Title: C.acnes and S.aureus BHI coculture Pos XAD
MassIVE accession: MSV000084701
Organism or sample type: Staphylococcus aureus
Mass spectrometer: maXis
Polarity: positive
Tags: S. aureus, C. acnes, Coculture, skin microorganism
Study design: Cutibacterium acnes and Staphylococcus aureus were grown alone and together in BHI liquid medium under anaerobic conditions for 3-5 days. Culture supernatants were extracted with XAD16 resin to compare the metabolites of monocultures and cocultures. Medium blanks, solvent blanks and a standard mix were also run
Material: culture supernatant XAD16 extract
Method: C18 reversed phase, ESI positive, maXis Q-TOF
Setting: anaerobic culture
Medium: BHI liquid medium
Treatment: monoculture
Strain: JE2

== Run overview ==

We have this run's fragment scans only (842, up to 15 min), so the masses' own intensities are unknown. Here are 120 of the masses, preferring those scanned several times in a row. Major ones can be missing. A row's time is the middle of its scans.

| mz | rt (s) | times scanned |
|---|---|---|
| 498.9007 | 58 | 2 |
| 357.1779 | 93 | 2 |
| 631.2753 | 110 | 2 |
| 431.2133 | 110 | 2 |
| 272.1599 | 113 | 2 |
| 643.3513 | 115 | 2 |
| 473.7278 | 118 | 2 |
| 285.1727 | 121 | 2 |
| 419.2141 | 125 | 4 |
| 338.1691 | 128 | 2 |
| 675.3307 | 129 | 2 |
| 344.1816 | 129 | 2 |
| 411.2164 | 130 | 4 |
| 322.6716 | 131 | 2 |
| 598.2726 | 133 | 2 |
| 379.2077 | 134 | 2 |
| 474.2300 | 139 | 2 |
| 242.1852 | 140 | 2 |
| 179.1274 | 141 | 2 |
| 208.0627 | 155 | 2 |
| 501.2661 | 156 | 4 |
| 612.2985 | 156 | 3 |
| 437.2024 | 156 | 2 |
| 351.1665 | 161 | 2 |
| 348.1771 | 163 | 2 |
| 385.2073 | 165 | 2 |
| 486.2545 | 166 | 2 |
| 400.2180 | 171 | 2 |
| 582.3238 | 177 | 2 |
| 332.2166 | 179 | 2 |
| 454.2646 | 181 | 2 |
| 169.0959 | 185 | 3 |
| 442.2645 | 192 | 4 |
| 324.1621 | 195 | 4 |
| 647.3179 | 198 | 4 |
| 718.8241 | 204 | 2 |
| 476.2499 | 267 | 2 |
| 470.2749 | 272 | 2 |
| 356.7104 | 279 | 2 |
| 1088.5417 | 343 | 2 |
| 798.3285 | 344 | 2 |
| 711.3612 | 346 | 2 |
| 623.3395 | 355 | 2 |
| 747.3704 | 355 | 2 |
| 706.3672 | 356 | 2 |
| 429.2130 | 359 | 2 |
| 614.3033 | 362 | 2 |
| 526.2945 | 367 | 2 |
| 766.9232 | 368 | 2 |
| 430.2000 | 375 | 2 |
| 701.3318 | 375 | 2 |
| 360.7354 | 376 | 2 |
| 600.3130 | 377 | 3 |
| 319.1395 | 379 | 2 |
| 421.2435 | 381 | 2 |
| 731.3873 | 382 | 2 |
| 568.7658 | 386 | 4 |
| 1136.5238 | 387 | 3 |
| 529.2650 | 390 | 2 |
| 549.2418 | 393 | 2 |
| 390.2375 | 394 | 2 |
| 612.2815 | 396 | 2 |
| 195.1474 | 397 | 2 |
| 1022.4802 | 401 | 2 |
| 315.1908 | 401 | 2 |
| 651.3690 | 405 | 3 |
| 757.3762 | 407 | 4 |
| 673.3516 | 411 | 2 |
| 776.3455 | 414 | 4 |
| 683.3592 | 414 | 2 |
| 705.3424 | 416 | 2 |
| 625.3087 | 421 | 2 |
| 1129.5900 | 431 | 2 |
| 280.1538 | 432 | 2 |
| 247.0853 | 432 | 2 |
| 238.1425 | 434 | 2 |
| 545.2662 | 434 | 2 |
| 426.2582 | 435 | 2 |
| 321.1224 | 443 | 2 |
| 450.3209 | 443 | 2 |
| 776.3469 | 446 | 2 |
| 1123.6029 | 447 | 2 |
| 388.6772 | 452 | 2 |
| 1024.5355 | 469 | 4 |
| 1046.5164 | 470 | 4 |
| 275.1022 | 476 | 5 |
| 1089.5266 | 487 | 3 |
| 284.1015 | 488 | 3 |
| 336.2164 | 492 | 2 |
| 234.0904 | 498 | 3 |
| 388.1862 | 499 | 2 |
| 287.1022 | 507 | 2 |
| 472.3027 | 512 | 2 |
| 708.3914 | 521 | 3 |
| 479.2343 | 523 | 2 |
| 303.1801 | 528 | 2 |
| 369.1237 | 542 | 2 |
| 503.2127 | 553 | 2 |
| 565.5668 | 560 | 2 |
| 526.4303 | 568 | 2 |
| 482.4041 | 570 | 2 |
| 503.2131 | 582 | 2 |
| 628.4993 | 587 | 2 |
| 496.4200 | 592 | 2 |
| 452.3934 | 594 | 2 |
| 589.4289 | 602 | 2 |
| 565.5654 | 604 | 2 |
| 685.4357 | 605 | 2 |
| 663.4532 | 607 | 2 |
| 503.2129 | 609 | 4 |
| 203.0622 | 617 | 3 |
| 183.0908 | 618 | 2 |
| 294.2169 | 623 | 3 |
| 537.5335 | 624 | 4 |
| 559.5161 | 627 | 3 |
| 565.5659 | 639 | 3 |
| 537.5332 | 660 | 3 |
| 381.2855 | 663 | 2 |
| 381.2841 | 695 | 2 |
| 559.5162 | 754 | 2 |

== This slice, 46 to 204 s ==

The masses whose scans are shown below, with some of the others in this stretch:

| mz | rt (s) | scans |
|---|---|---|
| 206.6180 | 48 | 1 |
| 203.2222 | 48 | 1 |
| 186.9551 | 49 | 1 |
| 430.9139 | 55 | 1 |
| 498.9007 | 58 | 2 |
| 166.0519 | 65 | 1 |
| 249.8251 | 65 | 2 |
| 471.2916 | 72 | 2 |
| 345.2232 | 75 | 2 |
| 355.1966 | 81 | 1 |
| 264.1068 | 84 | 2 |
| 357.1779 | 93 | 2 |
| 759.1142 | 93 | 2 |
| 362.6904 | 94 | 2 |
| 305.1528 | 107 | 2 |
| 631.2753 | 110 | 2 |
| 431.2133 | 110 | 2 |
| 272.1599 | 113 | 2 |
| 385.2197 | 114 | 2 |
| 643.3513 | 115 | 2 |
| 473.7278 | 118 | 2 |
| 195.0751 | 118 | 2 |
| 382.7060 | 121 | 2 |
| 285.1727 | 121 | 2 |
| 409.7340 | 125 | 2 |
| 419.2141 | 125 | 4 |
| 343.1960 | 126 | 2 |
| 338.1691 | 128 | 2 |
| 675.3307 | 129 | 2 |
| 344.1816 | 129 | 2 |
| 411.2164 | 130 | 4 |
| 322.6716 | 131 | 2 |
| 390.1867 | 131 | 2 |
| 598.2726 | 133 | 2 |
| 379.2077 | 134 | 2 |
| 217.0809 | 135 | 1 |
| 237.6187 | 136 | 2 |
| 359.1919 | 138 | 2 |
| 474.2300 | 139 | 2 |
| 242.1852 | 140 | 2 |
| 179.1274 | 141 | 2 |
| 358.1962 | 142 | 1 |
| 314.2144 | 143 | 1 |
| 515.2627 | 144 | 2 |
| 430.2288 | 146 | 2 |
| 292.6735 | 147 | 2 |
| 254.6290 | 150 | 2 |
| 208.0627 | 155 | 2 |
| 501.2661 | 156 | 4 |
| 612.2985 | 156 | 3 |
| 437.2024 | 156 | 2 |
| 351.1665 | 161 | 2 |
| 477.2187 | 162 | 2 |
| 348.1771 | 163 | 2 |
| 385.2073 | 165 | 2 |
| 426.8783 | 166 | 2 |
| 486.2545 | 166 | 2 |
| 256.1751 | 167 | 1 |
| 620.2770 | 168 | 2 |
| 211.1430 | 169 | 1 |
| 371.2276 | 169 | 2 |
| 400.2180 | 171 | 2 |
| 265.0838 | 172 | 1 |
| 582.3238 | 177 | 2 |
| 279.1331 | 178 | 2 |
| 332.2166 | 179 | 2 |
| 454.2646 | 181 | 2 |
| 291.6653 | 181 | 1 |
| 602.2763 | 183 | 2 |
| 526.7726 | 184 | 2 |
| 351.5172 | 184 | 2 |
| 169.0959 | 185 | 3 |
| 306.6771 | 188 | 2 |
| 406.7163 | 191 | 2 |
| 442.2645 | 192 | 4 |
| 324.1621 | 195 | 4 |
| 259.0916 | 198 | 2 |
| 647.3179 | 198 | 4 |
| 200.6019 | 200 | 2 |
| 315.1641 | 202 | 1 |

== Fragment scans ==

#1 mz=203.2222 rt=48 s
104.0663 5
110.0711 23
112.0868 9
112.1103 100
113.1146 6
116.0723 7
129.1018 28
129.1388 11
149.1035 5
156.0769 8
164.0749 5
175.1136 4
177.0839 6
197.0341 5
Ion formula probably C10H27N4+. This scan alone may not settle the call. Some main peaks are unassigned, so the spectrum may be mixed.

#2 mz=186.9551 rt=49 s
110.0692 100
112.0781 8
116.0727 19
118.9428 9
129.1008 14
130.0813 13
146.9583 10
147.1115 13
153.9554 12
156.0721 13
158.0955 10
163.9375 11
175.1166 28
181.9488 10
No confident match or formula.

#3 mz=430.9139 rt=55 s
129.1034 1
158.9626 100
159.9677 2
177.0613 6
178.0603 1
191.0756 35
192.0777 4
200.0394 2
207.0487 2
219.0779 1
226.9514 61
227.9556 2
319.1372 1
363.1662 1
Reads as salt cluster ion.

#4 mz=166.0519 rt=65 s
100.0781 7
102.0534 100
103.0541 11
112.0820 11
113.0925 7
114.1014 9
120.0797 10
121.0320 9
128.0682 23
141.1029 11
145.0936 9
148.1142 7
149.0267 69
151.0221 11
Tentatively Methionine sulfoxide, C[S+]([O-])CCC(N)C(=O)O or a related isomer (C5H11NO3S, [M+H]+). This scan alone may not settle the call.
Peaks: 149.0267: C5H9O3S+ loss of NH3; 121.0320: C4H9O2S+ loss of CH3NO; 102.0534: C4H8NO2+ loss of CH4OS
Chance of each structure for C5H11NO3S [M+H]+: Methionine sulfoxide, C[S+]([O-])CCC(N)C(=O)O 47%; 2-amino-4-methylsulfanyloxybutanoic acid, CSOCCC(N)C(=O)O 3%; none of these 50%

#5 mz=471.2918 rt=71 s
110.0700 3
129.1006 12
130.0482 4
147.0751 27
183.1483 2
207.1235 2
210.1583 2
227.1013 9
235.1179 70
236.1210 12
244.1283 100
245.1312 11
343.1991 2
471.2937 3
Composition C21H39N6O6+; not identified further.
Peaks: 471.2937: precursor; 244.1283: C10H18N3O4+; 235.1179: C11H15N4O2+; 147.0751: C5H11N2O3+; 129.1006: C6H13N2O+

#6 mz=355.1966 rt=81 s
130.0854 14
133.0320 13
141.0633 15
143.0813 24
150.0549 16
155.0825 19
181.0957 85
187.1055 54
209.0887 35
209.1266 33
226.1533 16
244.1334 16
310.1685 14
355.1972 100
Neutral losses: C5H7NO3 to 226.1533. Ranked ion formulas (unconfirmed): C16H27N4O5+ 0.38.

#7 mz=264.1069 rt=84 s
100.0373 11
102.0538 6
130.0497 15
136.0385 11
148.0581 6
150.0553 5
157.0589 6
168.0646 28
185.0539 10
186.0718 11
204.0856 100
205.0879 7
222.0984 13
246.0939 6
Likely formula C10H17NO7 ([M+H]+, ion C10H18NO7+).
Peaks: 246.0939: C10H16NO6+ loss of H2O; 204.0856: C8H14NO5+ loss of C2H4O2; 168.0646: C8H10NO3+; 148.0581: C5H10NO4+; 136.0385: C7H6NO2+; 130.0497: C5H8NO3+; 102.0538: C4H8NO2+; 100.0373: C4H6NO2+

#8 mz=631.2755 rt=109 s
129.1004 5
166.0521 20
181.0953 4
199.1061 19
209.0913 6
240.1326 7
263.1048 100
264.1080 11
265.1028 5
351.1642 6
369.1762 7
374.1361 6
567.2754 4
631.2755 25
Likely formula C26H42N6O10S ([M+H]+, ion C26H43N6O10S+). Likely class: Polypeptides.
Peaks: 631.2755: precursor; 240.1326: C11H18N3O3+; 209.0913: C10H13N2O3+; 199.1061: C9H15N2O3+; 166.0521: C5H12NO3S+; 129.1004: C6H13N2O+
Chance of each structure for C26H42N6O10S [M+H]+: CS(=O)CCC(NC(=O)C1CCCN1C(=O)C(CCC(=O)O)NC(=O)C(CCCCN)NC(=O)C1CCC(=O)N1)C(=O)O (in silico) 23%; none of these 77%

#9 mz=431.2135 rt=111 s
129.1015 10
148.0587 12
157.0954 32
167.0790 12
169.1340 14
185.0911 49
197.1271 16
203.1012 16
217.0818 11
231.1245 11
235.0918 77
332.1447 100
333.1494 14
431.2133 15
Likely formula C18H30N4O8 ([M+H]+, ion C18H31N4O8+). Likely class: Polypeptides.
Peaks: 431.2133: precursor; 235.0918: C8H15N2O6+; 217.0818: C8H13N2O5+; 203.1012: C8H15N2O4+; 197.1271: C10H17N2O2+; 185.0911: C8H13N2O3+; 167.0790: C8H11N2O2+; 157.0954: C7H13N2O2+; 148.0587: C5H10NO4+; 129.1015: C6H13N2O+
Chance of each structure for C18H30N4O8 [M+H]+: CC(C)C(N)C(=O)N1CCCC1C(=O)NC(CO)C(=O)NC(CCC(=O)O)C(=O)O (in silico) 19%; none of these 81%

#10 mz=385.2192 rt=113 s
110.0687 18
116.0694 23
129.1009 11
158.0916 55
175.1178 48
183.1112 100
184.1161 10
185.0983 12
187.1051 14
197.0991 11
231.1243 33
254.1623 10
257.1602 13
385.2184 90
Fragments with one fitting formula: 116.0694 C5H10NO2+.

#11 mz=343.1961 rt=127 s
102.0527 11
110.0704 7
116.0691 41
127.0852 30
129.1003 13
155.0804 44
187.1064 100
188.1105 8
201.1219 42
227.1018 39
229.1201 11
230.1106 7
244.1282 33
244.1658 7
Likely formula C15H26N4O5 ([M+H]+, ion C15H27N4O5+). Likely class: Polypeptides.
Peaks: 244.1282: C10H18N3O4+ loss of C5H9NO; 230.1106: C9H16N3O4+; 227.1018: C10H15N2O4+; 201.1219: C9H17N2O3+; 187.1064: C8H15N2O3+; 155.0804: C7H11N2O2+; 129.1003: C6H13N2O+; 127.0852: C6H11N2O+; 116.0691: C5H10NO2+; 110.0704: C5H8N3+
Chance of each structure for C15H26N4O5 [M+H]+: CC(NC(=O)C1CCCN1C(=O)CNC(=O)C(N)C(C)C)C(=O)O (in silico) 12%; none of these 88%

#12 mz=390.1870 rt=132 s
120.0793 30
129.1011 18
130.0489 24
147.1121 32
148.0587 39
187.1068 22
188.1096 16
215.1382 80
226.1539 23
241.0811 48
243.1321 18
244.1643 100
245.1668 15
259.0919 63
Likely formula C16H27N3O8 ([M+H]+, ion C16H28N3O8+). Likely class: Polypeptides.
Peaks: 259.0919: C10H15N2O6+; 244.1643: C11H22N3O3+; 243.1321: C11H19N2O4+; 241.0811: C10H13N2O5+; 226.1539: C11H20N3O2+; 215.1382: C10H19N2O3+; 187.1068: C8H15N2O3+; 148.0587: C5H10NO4+; 147.1121: C6H15N2O2+; 130.0489: C5H8NO3+; 129.1011: C6H13N2O+; 120.0793: C8H10N+
Chance of each structure for C16H27N3O8 [M+H]+: Leu-Glu-Glu, CC(C)CC(N)C(=O)NC(CCC(=O)O)C(=O)NC(CCC(=O)O)C(=O)O 14%; Ile-Glu-Glu, CCC(C)C(N)C(=O)NC(CCC(=O)O)C(=O)NC(CCC(=O)O)C(=O)O 10%; none of these 76%

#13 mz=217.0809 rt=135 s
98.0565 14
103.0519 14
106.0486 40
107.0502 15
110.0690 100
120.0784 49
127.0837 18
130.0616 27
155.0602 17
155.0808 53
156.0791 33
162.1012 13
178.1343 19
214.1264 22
Fragments with one fitting formula: 106.0486 C3H8NO3+.

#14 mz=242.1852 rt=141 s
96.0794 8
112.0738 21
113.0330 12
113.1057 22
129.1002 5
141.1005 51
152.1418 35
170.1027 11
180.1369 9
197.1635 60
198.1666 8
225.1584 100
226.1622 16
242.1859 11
Likely formula C12H23N3O2 ([M+H]+, ion C12H24N3O2+).
Peaks: 242.1859: precursor; 225.1584: C12H21N2O2+ loss of NH3; 197.1635: C11H21N2O+ loss of CH3NO; 180.1369: C11H18NO+ loss of CH6N2O; 152.1418: C10H18N+ loss of C2H6N2O2; 141.1005: C7H13N2O+; 129.1002: C6H13N2O+; 113.1057: C6H13N2+; 113.0330: C4H5N2O2+; 112.0738: C6H10NO+; 96.0794: C6H10N+
Chance of each structure for C12H23N3O2 [M+H]+: 3-(4-aminobutyl)-6-(2-methylpropyl)piperazine-2,5-dione, CC(C)CC1NC(=O)C(CCCCN)NC1=O 25%; 3-(4-aminobutyl)-6-[(2S)-butan-2-yl]piperazine-2,5-dione, CCC(C)C1NC(=O)C(CCCCN)NC1=O (in silico) 6%; none of these 69%

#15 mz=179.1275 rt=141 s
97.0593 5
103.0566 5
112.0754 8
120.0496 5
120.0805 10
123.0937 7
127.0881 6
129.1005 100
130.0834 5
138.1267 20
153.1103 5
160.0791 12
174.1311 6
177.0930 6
Fragments with one fitting formula: 120.0805 C8H10N+.

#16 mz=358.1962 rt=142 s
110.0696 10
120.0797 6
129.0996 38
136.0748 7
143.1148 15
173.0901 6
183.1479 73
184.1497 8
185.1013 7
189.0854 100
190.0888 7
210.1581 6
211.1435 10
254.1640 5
Tentatively Pro-Ile-Glu, CCC(C)C(NC(=O)C1CCCN1)C(=O)NC(CCC(=O)O)C(=O)O or a related isomer (C16H27N3O6, [M+H]+).
Peaks: 211.1435: C11H19N2O2+; 210.1581: C11H20N3O+; 189.0854: C7H13N2O4+; 183.1479: C10H19N2O+; 173.0901: C7H13N2O3+; 136.0748: C8H10NO+; 120.0797: C8H10N+; 110.0696: C5H8N3+

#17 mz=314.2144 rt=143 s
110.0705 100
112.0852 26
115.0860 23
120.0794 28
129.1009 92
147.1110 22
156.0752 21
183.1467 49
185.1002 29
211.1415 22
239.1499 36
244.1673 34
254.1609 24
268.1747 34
Fragments with one fitting formula: 147.1110 C6H15N2O2+, 115.0860 C5H11N2O+.

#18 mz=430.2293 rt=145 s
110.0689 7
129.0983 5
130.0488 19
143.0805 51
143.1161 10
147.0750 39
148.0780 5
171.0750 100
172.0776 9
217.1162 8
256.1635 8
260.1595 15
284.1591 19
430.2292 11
Likely formula C18H31N5O7 ([M+H]+, ion C18H32N5O7+).
Peaks: 430.2292: precursor; 284.1591: C13H22N3O4+; 260.1595: C11H22N3O4+; 256.1635: C12H22N3O3+; 217.1162: C9H17N2O4+; 171.0750: C7H11N2O3+; 147.0750: C5H11N2O3+; 143.1161: C7H15N2O+; 143.0805: C6H11N2O2+; 130.0488: C5H8NO3+

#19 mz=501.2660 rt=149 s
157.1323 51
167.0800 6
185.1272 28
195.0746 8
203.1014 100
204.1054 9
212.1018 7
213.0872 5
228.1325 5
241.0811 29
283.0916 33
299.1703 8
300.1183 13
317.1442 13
Likely formula C21H36N6O8 ([M+H]+, ion C21H37N6O8+). Likely class: Polypeptides.
Peaks: 317.1442: C12H21N4O6+; 300.1183: C12H18N3O6+; 283.0916: C12H15N2O6+; 228.1325: C10H18N3O3+; 213.0872: C10H9N6+; 212.1018: C9H14N3O3+; 195.0746: C9H11N2O3+; 185.1272: C9H17N2O2+; 167.0800: C8H11N2O2+; 157.1323: C8H17N2O+
Chance of each structure for C21H36N6O8 [M+H]+: CC(C)CC(NC(=O)C(C)N)C(=O)NC(CC(N)=O)C(=O)N1CCCC1C(=O)NC(CO)C(=O)O (in silico) 7%; CCC(C)C(NC(=O)C(C)N)C(=O)NC(CC(N)=O)C(=O)N1CCCC1C(=O)NC(CO)C(=O)O (in silico) 4%; none of these 89%

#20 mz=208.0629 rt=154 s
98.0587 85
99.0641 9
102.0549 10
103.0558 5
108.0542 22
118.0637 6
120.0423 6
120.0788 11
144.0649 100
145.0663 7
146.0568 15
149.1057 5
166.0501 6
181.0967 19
Likely formula C7H13NO4S ([M+H]+, ion C7H14NO4S+). Likely class: Carboxylic acids and derivatives.
Peaks: 144.0649: C6H10NO3+ loss of CH4OS; 120.0423: C7H6NO+; 103.0558: C5H11S+; 102.0549: C4H8NO2+; 98.0587: C5H8NO+
Chance of each structure for C7H13NO4S [M+H]+: N-Acetylmethionine sulfoxide, CC(=O)NC(CCS(C)=O)C(=O)O 40%; none of these 60%

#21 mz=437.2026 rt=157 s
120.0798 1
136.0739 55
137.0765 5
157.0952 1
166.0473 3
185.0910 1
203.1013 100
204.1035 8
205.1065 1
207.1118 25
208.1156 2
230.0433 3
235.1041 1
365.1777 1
Likely formula C20H28N4O7 ([M+H]+, ion C20H29N4O7+). Likely class: Polypeptides.
Peaks: 207.1118: C11H15N2O2+; 203.1013: C8H15N2O4+; 136.0739: C8H10NO+
Chance of each structure for C20H28N4O7 [M+H]+: CC(N)C(=O)NC(Cc1ccc(O)cc1)C(=O)N1CCCC1C(=O)NC(CO)C(=O)O (in silico) 21%; none of these 79%

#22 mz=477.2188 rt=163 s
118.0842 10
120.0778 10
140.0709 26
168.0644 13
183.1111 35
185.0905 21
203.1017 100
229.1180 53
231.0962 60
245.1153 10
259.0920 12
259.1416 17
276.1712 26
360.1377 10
Likely formula C19H32N4O10 ([M+H]+, ion C19H33N4O10+). Likely class: Polypeptides.
Peaks: 360.1377: C14H22N3O8+; 259.1416: C15H19N2O2+; 245.1153: C15H17O3+; 231.0962: C9H15N2O5+; 229.1180: C10H17N2O4+; 203.1017: C8H15N2O4+; 185.0905: C8H13N2O3+; 183.1111: C9H15N2O2+; 168.0644: C8H10NO3+
Chance of each structure for C19H32N4O10 [M+H]+: CC(C)C(NC(=O)C(CCC(=O)O)NC(=O)C(CCC(=O)O)NC(=O)C(N)C(C)O)C(=O)O (in silico) 14%; none of these 86%

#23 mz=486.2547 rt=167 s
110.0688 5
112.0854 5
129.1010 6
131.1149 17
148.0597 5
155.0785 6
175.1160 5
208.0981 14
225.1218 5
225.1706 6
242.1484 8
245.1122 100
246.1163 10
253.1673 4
Likely formula C21H35N5O8 ([M+H]+, ion C21H36N5O8+).
Peaks: 253.1673: C17H21N2+; 245.1122: C10H17N2O5+; 242.1484: C11H20N3O3+; 225.1218: C11H17N2O3+; 175.1160: C6H15N4O2+; 129.1010: C6H13N2O+; 112.0854: C5H10N3+
Chance of each structure for C21H35N5O8 [M+H]+: CC(C)CC(N)C(=O)NC(CCC(N)=O)C(=O)N1CCCC1C(=O)NC(CCC(=O)O)C(=O)O (in silico) 10%; CCC(C)C(N)C(=O)NC(CCC(N)=O)C(=O)N1CCCC1C(=O)NC(CCC(=O)O)C(=O)O (in silico) 7%; none of these 83%

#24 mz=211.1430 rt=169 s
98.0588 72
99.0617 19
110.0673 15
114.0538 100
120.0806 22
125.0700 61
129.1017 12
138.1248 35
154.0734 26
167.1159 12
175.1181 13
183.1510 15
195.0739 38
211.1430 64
Tentatively Cyclo(proline-leucine), CC(C)CC1NC(=O)C2CCCN2C1=O or a related isomer (C11H18N2O2, [M+H]+).
Peaks: 211.1430: precursor; 167.1159: C9H15N2O+ loss of C2H4O; 129.1017: C6H13N2O+ loss of C5H6O; 125.0700: C6H9N2O+ loss of C5H10O; 120.0806: C8H10N+ loss of C3H9NO2; 114.0538: C5H8NO2+ loss of C6H11N; 98.0588: C5H8NO+

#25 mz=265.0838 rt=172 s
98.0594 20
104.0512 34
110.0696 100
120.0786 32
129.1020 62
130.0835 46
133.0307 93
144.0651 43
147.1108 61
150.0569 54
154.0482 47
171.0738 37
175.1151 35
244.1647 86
Likely formula C9H16N2O5S ([M+H]+, ion C9H17N2O5S+). This scan alone may not settle the call.
Peaks: 171.0738: C7H11N2O3+ loss of C2H6O2S; 154.0482: C7H8NO3+; 150.0569: C5H12NO2S+; 147.1108: C6H15N2O2+; 144.0651: C6H10NO3+; 133.0307: C5H9O2S+; 129.1020: C6H13N2O+; 120.0786: C8H10N+; 104.0512: C4H10NS+; 98.0594: C5H8NO+
Chance of each structure for C9H16N2O5S [M+H]+: CSCCC(NC(=O)CC(N)C(=O)O)C(=O)O 20%; Asp-Met, CSCCC(NC(=O)C(N)CC(=O)O)C(=O)O 6%; none of these 74%

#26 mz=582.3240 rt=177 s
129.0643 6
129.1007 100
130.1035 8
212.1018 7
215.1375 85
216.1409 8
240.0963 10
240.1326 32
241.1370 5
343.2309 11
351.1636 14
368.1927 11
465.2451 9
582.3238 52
Likely formula C26H43N7O8 ([M+H]+, ion C26H44N7O8+). Likely class: Polypeptides.
Peaks: 582.3238: precursor; 368.1927: C16H26N5O5+; 351.1636: C16H23N4O5+; 343.2309: C16H31N4O4+; 240.1326: C11H18N3O3+; 215.1375: C10H19N2O3+; 212.1018: C9H14N3O3+; 129.1007: C6H13N2O+; 129.0643: C5H9N2O2+
Chance of each structure for C26H43N7O8 [M+H]+: CC(C)C(NC(=O)C1CCCN1C(=O)C(CCCCN)NC(=O)C(CCC(N)=O)NC(=O)C1CCC(=O)N1)C(=O)O (in silico) 17%; none of these 83%

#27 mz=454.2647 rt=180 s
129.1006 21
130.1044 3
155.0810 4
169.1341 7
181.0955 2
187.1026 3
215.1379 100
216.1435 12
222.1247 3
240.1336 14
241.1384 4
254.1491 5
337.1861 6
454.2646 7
Likely formula C21H35N5O6 ([M+H]+, ion C21H36N5O6+). Likely class: Polypeptides.
Peaks: 454.2646: precursor; 337.1861: C16H25N4O4+; 215.1379: C10H19N2O3+; 155.0810: C7H11N2O2+; 129.1006: C6H13N2O+
Chance of each structure for C21H35N5O6 [M+H]+: CC(C)C(NC(=O)C1CCCN1C(=O)C(CCCCN)NC(=O)C1CCC(=O)N1)C(=O)O (in silico) 22%; none of these 78%

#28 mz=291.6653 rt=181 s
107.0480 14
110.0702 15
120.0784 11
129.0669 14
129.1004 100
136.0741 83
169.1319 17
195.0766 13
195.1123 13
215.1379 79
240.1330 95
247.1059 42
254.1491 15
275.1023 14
Not annotated.

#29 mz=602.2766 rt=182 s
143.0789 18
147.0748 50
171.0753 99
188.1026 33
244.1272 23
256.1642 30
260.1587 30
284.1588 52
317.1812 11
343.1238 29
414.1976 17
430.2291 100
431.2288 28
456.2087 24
Likely formula C24H39N7O11 ([M+H]+, ion C24H40N7O11+). Likely class: Carboxylic acids and derivatives.
Peaks: 343.1238: C13H19N4O7+; 256.1642: C12H22N3O3+; 171.0753: C7H11N2O3+; 147.0748: C5H11N2O3+

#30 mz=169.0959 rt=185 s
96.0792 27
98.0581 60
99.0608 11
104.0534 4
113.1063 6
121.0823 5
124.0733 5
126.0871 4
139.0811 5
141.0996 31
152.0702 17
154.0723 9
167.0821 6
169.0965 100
Composition C8H13N2O2+; not identified further.
Peaks: 169.0965: precursor; 152.0702: C8H10NO2+ loss of NH3; 141.0996: C7H13N2O+ loss of CO; 124.0733: C7H10NO+ loss of CH3NO; 113.1063: C6H13N2+ loss of C2O2; 98.0581: C5H8NO+ loss of C3H5NO; 96.0792: C6H10N+ loss of C2H3NO2

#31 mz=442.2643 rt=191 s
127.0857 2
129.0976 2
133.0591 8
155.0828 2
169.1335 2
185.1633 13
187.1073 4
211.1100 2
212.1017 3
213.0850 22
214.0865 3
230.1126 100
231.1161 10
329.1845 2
Likely formula C20H35N5O6 ([M+H]+, ion C20H36N5O6+).
Peaks: 230.1126: C9H16N3O4+; 213.0850: C9H13N2O4+; 185.1633: C10H21N2O+; 133.0591: C4H9N2O3+
Chance of each structure for C20H35N5O6 [M+H]+: CCC(C)C(N)C(=O)NC(C(=O)N1CCCC1C(=O)NC(CC(N)=O)C(=O)O)C(C)C (in silico) 10%; CC(C)CC(N)C(=O)NC(C(=O)N1CCCC1C(=O)NC(CC(N)=O)C(=O)O)C(C)C (in silico) 7%; none of these 83%

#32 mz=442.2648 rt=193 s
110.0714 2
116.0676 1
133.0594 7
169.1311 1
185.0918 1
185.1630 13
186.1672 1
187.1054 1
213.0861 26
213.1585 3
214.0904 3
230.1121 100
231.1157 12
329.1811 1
Likely formula C20H35N5O6 ([M+H]+, ion C20H36N5O6+).
Peaks: 230.1121: C9H16N3O4+; 213.0861: C9H13N2O4+; 185.1630: C10H21N2O+; 133.0594: C4H9N2O3+
Chance of each structure for C20H35N5O6 [M+H]+: CCC(C)C(N)C(=O)NC(C(=O)N1CCCC1C(=O)NC(CC(N)=O)C(=O)O)C(C)C (in silico) 10%; CC(C)CC(N)C(=O)NC(C(=O)N1CCCC1C(=O)NC(CC(N)=O)C(=O)O)C(C)C (in silico) 7%; none of these 83%

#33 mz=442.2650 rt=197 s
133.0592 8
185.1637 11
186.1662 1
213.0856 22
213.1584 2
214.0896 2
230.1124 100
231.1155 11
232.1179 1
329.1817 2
Likely formula C20H35N5O6 ([M+H]+, ion C20H36N5O6+).
Peaks: 230.1124: C9H16N3O4+; 213.0856: C9H13N2O4+; 185.1637: C10H21N2O+; 133.0592: C4H9N2O3+
Chance of each structure for C20H35N5O6 [M+H]+: CCC(C)C(N)C(=O)NC(C(=O)N1CCCC1C(=O)NC(CC(N)=O)C(=O)O)C(C)C (in silico) 10%; CC(C)CC(N)C(=O)NC(C(=O)N1CCCC1C(=O)NC(CC(N)=O)C(=O)O)C(C)C (in silico) 7%; none of these 83%

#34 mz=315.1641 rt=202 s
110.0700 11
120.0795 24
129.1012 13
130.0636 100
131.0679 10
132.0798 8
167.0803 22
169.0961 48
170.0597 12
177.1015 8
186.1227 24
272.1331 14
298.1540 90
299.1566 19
Neutral losses: C5H7NO3 to 186.1227. Fragments with one fitting formula: 132.0798 C9H10N+.

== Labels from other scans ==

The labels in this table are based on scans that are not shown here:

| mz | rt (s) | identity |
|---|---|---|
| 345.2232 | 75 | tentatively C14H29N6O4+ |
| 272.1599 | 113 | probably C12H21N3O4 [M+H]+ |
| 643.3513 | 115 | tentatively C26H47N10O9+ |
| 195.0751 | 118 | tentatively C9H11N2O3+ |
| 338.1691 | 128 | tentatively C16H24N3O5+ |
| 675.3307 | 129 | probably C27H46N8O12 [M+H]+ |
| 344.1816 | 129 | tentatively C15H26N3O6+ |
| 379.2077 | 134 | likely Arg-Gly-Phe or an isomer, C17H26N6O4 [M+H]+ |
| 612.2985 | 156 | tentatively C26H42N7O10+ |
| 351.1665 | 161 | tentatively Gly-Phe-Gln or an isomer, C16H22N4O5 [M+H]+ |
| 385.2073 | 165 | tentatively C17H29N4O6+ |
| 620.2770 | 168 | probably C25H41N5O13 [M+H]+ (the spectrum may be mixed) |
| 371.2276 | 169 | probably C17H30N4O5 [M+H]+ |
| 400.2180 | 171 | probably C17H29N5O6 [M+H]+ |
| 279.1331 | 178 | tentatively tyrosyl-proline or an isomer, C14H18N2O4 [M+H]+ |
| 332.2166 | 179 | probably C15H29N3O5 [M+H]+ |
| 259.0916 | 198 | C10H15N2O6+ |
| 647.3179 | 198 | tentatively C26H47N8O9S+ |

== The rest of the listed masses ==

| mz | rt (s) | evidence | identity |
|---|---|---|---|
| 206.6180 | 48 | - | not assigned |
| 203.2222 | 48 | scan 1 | tentatively C10H27N4+ (the spectrum may be mixed) |
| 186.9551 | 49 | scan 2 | not assigned |
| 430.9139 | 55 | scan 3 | probably a salt cluster ion |
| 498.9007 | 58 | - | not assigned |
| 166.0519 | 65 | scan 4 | tentatively Methionine sulfoxide or an isomer, C5H11NO3S [M+H]+ |
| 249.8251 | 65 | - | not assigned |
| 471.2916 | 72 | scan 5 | C21H39N6O6+ |
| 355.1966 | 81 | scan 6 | not assigned |
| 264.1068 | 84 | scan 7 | probably C10H17NO7 [M+H]+ |
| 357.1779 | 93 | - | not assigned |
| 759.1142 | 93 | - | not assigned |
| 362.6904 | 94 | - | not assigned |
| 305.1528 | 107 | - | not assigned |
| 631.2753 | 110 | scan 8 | probably C26H42N6O10S [M+H]+ |
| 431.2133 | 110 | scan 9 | probably C18H30N4O8 [M+H]+ |
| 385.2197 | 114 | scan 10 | not assigned |
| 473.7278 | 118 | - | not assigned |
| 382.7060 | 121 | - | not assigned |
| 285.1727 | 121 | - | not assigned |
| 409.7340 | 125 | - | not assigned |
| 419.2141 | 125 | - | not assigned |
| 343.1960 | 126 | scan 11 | probably C15H26N4O5 [M+H]+ |
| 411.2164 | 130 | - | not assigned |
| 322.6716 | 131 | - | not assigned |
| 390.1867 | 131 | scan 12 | probably C16H27N3O8 [M+H]+ |
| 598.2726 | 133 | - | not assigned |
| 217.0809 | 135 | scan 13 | not assigned |
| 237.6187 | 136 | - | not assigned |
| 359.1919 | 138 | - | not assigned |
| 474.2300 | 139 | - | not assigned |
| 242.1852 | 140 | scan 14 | probably C12H23N3O2 [M+H]+ |
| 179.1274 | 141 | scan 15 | not assigned |
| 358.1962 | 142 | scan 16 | tentatively Pro-Ile-Glu or an isomer, C16H27N3O6 [M+H]+ |
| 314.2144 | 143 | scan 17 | not assigned |
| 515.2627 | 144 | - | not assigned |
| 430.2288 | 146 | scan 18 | probably C18H31N5O7 [M+H]+ |
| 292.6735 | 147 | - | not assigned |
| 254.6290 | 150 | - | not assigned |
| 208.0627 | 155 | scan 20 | probably C7H13NO4S [M+H]+ |
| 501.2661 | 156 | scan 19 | probably C21H36N6O8 [M+H]+ |
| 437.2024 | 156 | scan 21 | probably C20H28N4O7 [M+H]+ |
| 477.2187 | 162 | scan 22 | probably C19H32N4O10 [M+H]+ |
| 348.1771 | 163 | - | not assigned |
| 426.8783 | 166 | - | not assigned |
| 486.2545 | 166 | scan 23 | probably C21H35N5O8 [M+H]+ |
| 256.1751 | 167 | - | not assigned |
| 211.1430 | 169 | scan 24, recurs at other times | tentatively Cyclo(proline-leucine) or an isomer, C11H18N2O2 [M+H]+ (perhaps background, or a peak's tail) |
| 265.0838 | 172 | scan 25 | probably C9H16N2O5S [M+H]+ |
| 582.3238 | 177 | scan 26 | probably C26H43N7O8 [M+H]+ |
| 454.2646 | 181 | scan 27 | probably C21H35N5O6 [M+H]+ |
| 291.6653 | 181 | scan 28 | not assigned |
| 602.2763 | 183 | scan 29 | probably C24H39N7O11 [M+H]+ |
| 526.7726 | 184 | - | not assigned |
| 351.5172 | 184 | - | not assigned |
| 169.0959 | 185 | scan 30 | C8H13N2O2+ |
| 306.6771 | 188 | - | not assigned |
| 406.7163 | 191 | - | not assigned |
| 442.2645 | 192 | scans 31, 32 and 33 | probably C20H35N5O6 [M+H]+ |
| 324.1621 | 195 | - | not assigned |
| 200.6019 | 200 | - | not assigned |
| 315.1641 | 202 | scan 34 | not assigned |